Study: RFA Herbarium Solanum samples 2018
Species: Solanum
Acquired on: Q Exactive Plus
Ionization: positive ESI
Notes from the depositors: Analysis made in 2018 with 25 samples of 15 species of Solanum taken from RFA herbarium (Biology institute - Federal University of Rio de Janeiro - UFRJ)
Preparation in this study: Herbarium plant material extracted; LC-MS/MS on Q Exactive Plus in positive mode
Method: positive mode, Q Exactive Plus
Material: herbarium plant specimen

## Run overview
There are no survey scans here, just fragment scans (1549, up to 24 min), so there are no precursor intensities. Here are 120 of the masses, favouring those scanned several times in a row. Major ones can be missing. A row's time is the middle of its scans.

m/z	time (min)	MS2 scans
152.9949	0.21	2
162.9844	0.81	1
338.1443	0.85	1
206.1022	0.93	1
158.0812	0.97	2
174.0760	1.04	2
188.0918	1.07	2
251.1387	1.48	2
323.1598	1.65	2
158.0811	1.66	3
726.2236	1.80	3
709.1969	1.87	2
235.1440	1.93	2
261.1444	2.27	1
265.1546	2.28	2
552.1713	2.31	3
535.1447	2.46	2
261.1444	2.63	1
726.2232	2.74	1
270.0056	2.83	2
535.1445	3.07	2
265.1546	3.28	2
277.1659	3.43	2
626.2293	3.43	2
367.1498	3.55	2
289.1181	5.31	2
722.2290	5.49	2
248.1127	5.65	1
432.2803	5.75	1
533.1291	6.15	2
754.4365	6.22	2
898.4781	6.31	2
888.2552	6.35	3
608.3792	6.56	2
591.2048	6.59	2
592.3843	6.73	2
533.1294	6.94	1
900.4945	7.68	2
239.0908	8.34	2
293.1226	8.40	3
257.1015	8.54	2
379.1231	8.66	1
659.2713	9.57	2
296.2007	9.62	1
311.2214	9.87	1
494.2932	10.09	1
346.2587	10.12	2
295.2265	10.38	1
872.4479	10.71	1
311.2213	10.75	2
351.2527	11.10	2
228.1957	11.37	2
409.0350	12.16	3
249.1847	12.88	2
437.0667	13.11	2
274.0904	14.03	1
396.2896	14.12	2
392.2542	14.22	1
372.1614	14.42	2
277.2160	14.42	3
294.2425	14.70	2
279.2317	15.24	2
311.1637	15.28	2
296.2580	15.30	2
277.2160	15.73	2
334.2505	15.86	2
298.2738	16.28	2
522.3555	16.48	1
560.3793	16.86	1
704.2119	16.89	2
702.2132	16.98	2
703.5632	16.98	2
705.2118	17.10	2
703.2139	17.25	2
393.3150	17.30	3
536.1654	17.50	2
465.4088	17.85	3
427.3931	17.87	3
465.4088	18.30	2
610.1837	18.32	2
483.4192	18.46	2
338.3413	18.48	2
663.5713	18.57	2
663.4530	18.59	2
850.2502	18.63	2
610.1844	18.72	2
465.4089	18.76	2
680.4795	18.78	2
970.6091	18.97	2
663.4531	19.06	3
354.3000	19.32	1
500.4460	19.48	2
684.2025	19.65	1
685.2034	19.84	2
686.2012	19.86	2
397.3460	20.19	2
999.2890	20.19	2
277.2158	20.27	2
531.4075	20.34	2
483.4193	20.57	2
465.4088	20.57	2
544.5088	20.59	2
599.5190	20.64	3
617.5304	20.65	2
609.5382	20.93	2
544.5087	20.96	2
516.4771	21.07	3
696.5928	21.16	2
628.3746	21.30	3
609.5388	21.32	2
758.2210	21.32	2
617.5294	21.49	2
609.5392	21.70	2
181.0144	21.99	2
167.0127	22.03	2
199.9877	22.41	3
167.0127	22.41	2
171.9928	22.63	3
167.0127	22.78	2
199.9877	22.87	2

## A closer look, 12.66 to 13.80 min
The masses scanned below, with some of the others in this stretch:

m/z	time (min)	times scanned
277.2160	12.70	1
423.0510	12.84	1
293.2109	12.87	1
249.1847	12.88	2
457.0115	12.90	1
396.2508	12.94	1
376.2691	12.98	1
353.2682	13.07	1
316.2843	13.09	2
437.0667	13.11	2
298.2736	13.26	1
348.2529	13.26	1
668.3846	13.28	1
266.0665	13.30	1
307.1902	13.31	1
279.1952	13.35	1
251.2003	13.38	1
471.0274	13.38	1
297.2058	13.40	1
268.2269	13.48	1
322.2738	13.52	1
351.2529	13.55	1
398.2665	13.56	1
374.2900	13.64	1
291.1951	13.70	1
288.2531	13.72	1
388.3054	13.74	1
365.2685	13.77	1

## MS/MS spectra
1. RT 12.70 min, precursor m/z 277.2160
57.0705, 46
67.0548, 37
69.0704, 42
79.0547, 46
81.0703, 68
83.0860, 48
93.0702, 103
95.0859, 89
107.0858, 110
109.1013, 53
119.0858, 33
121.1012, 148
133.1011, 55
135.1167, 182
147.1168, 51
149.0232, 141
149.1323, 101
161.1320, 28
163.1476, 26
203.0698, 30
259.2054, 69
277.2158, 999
Peaks explained: 149.1323 C11H17+, 135.1167 C10H15+, 121.1012 C9H13+, 107.0858 C8H11+, 95.0859 C7H11+, 93.0702 C7H9+. Composition C18H29O2+; not identified further. Likely class: Fatty Acyls.

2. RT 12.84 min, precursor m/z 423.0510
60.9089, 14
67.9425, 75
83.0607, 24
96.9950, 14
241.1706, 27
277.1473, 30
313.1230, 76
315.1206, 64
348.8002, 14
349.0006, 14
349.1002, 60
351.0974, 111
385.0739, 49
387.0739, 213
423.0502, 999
Neutral losses: HCl to 387.0739. Fragments with one fitting formula: 83.0607 C4H7N2+. No confident formula. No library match.

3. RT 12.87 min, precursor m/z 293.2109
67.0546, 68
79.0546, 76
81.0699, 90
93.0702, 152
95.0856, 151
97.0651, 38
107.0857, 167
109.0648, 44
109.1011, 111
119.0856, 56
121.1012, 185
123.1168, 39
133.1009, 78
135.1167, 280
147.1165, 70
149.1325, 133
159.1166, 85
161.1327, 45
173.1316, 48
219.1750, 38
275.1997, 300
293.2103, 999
Neutral losses: H2O to 275.1997. Ion C18H29O3+, likely [M+H]+ of C18H28O3; structure open.

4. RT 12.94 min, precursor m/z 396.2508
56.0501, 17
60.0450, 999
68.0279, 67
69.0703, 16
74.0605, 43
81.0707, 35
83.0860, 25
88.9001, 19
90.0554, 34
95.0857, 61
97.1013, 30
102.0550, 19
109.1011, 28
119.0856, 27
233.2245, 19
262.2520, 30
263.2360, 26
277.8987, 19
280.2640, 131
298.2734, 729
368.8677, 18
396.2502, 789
Neutral losses: H3PO4 to 298.2734. A weak lead: SPBP 18:1;O3, C18H38NO6P, [M+H]+.

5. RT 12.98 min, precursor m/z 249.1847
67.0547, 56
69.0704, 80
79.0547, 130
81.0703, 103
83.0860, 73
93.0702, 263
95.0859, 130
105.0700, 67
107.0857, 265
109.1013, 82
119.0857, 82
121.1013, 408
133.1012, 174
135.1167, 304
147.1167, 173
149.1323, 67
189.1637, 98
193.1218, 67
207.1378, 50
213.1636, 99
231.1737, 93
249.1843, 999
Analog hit: FA 18:3;O | [M+H-H2O]+ | delta -28.0313 | -C2H4. Ion formula C16H25O2+. The link is tentative.

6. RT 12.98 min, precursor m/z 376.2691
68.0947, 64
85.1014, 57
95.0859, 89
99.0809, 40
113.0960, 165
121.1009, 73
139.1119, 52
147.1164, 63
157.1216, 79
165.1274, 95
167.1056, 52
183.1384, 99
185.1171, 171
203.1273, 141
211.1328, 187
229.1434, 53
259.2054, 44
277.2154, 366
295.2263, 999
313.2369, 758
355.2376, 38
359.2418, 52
Assigned product ions: 313.2369 C18H33O4+, 295.2263 C18H31O3+, 277.2154 C18H29O2+. Ion C19H38NO6+, likely [M+NH4]+ of C19H34O6; structure open.

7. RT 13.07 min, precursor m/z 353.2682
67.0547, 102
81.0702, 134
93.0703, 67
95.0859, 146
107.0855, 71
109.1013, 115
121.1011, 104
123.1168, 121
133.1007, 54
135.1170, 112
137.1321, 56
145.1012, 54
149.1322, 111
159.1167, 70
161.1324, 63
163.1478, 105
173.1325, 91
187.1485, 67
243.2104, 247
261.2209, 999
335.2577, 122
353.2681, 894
Composition C21H37O4+; not identified further.

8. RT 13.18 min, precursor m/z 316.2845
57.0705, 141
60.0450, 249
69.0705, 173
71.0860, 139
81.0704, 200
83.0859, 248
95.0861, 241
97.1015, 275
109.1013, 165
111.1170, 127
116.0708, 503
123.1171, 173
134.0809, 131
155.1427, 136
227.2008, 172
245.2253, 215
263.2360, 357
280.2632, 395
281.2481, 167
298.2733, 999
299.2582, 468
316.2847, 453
Peaks explained: 299.2582 C18H35O3+, 298.2733 C18H36NO2+, 280.2632 C18H34NO+, 263.2360 C18H31O+, 97.1015 C7H13+, 83.0859 C6H11+. Composition C18H38NO3+; not identified further.

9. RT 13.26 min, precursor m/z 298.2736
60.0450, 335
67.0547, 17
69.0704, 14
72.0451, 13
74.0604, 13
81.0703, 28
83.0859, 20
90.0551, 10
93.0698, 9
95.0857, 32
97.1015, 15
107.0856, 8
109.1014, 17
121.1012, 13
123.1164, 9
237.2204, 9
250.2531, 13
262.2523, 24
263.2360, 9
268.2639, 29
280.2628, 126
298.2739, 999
Fragments: 280.2628 C18H34NO+, 60.0450 C2H6NO+. Composition C18H36NO2+; not identified further.

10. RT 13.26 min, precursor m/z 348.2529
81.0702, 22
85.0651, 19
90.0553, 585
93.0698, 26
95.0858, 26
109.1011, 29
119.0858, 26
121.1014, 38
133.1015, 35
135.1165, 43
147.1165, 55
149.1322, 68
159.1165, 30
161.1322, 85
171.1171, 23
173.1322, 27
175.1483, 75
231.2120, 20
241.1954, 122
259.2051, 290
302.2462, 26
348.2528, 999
Level 3: related to FA 14:3 amide of alanine, with +C4H6 (+54.0470 Da). So [M+H]+ of C21H33NO3. The link is tentative.

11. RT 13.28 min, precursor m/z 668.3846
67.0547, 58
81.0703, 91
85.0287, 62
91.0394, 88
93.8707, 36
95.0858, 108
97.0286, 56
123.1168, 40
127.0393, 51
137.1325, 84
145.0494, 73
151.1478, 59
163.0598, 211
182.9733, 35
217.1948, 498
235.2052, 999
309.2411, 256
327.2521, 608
Best ion formula, uncertain: C31H58NO14+.

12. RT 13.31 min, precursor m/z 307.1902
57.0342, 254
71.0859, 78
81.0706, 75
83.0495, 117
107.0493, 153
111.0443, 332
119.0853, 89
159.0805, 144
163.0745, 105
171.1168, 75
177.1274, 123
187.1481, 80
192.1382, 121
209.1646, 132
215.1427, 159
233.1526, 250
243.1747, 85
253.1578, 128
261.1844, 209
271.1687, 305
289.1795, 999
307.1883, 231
Neutral losses: H2O to 289.1795, 2 H2O to 271.1687, CH2O2 to 261.1844, 3 H2O to 253.1578. Peaks explained: 289.1795 C18H25O3+, 271.1687 C18H23O2+, 111.0443 C6H7O2+, 57.0342 C3H5O+. A weak lead: FA 18:5;O2, C18H26O4, [M+H]+.

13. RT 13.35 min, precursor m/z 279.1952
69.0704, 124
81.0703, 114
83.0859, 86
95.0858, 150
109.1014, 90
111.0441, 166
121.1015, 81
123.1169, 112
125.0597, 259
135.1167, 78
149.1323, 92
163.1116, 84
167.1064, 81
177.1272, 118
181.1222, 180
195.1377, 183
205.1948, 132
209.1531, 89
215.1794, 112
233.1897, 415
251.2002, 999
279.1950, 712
Composition C17H27O3+; not identified further.

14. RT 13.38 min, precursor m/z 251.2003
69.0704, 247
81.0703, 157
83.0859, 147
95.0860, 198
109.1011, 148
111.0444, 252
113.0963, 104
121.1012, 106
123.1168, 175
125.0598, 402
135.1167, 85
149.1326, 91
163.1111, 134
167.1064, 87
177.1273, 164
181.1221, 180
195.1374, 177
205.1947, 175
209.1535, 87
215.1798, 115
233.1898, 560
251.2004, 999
Composition C16H27O2+; not identified further.

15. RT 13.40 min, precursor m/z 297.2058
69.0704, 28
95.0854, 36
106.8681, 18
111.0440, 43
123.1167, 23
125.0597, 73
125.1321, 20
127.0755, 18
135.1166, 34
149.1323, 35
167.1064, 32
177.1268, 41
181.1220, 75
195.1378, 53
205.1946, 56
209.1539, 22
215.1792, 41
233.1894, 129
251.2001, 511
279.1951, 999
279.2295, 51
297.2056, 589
Composition C17H29O4+; not identified further.

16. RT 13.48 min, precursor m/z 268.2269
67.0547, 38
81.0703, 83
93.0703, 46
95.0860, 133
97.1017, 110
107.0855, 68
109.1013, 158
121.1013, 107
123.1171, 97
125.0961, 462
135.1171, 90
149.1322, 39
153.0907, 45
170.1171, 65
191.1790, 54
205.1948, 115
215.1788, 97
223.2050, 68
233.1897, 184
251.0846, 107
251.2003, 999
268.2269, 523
Composition C16H30NO2+; not identified further.

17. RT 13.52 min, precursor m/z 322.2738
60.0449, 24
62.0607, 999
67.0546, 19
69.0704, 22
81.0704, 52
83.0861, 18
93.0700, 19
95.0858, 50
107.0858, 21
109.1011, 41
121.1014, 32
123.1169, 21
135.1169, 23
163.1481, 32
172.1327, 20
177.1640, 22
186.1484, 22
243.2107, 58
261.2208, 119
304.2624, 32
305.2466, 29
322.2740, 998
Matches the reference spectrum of NAE 18:3: C20H35NO2, ion [M+H]+.

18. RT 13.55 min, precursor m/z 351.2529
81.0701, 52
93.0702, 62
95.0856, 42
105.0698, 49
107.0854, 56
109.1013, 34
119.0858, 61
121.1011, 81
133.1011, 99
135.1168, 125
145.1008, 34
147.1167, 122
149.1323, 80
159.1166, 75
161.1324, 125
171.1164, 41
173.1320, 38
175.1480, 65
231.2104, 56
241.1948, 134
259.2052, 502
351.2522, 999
Likely the lipid MG 18:4 (C21H34O4, [M+H]+).

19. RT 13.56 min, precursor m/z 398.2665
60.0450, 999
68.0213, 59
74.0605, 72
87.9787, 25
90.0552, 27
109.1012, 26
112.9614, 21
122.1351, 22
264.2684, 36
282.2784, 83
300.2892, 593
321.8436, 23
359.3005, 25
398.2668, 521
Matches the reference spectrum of SPBP 18:0;O3: C18H40NO6P, ion [M+H]+. The places of the oxygens and of any double bond are not determined.

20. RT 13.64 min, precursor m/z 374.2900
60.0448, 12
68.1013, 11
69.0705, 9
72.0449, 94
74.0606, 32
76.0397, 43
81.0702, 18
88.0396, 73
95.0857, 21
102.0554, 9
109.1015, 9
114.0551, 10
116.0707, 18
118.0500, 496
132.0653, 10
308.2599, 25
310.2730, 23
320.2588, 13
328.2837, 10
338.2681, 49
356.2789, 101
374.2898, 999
Ion C20H40NO5+, likely [M+H]+ of C20H39NO5; structure open.

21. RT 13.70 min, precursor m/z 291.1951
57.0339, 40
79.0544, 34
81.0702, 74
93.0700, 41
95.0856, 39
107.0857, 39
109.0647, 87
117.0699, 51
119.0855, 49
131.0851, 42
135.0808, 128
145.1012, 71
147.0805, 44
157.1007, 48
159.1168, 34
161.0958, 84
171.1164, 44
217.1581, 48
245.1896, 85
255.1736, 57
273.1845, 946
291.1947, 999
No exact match. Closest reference: FA 18:2;O3 ([M+H-2H2O]+ 293.2111), shifted by -2.0157 (-H2). Ion formula C18H27O3+. The link is tentative.

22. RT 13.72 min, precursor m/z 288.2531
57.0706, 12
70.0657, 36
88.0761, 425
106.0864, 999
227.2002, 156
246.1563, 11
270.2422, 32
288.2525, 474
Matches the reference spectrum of Lauryl diethanolamide. Formula C16H33NO3, ion [M+H]+, structure CCCCCCCCCCCC(=O)N(CCO)CCO. The spectrum does not place double bonds or branches.

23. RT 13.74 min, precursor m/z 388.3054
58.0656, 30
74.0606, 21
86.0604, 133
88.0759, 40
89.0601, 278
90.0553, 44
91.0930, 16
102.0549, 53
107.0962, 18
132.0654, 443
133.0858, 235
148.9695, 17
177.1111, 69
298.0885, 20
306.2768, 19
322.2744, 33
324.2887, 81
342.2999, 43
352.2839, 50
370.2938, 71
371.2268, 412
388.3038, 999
Composition C21H42NO5+; not identified further.

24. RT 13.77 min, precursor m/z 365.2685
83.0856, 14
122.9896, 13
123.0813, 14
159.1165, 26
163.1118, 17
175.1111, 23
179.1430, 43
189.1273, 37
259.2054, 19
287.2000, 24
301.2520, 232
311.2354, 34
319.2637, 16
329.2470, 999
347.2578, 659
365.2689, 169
Fragment formulas: 347.2578 C22H35O3+, 329.2470 C22H33O2+. Composition C22H37O4+; not identified further.

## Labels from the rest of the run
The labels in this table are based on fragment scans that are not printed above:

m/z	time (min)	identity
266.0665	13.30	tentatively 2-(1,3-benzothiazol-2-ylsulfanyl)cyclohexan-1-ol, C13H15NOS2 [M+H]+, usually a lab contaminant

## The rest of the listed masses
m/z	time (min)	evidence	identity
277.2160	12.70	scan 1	C18H29O2+
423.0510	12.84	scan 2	unknown
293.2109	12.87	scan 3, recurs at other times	probably C18H28O3 [M+H]+ (perhaps background, or a peak's tail)
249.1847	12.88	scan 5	C16H25O2+
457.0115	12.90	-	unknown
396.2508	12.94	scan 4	tentatively SPBP 18:1;O3, C18H38NO6P [M+H]+
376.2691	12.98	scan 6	probably C19H34O6 [M+NH4]+
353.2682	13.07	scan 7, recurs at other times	C21H37O4+ (perhaps background, or a peak's tail)
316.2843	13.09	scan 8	C18H38NO3+
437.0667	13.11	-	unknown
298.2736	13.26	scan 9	C18H36NO2+
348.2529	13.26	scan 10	probably C21H33NO3 [M+H]+
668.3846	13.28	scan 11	tentatively C31H58NO14+
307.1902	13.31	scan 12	tentatively FA 18:5;O2, C18H26O4 [M+H]+
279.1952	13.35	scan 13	C17H27O3+
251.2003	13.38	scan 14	C16H27O2+
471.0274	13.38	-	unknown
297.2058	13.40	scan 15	C17H29O4+
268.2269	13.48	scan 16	C16H30NO2+
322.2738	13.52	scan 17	putatively NAE 18:3, C20H35NO2 [M+H]+
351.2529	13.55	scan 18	likely MG 18:4, C21H34O4 [M+H]+
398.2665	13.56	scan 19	putatively SPBP 18:0;O3, C18H40NO6P [M+H]+
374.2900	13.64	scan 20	probably C20H39NO5 [M+H]+
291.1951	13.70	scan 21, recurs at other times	C18H27O3+ (perhaps background, or a peak's tail)
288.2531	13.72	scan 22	putatively Lauryl diethanolamide or an isomer, C16H33NO3 [M+H]+, usually a lab contaminant
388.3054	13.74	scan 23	C21H42NO5+
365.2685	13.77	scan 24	C22H37O4+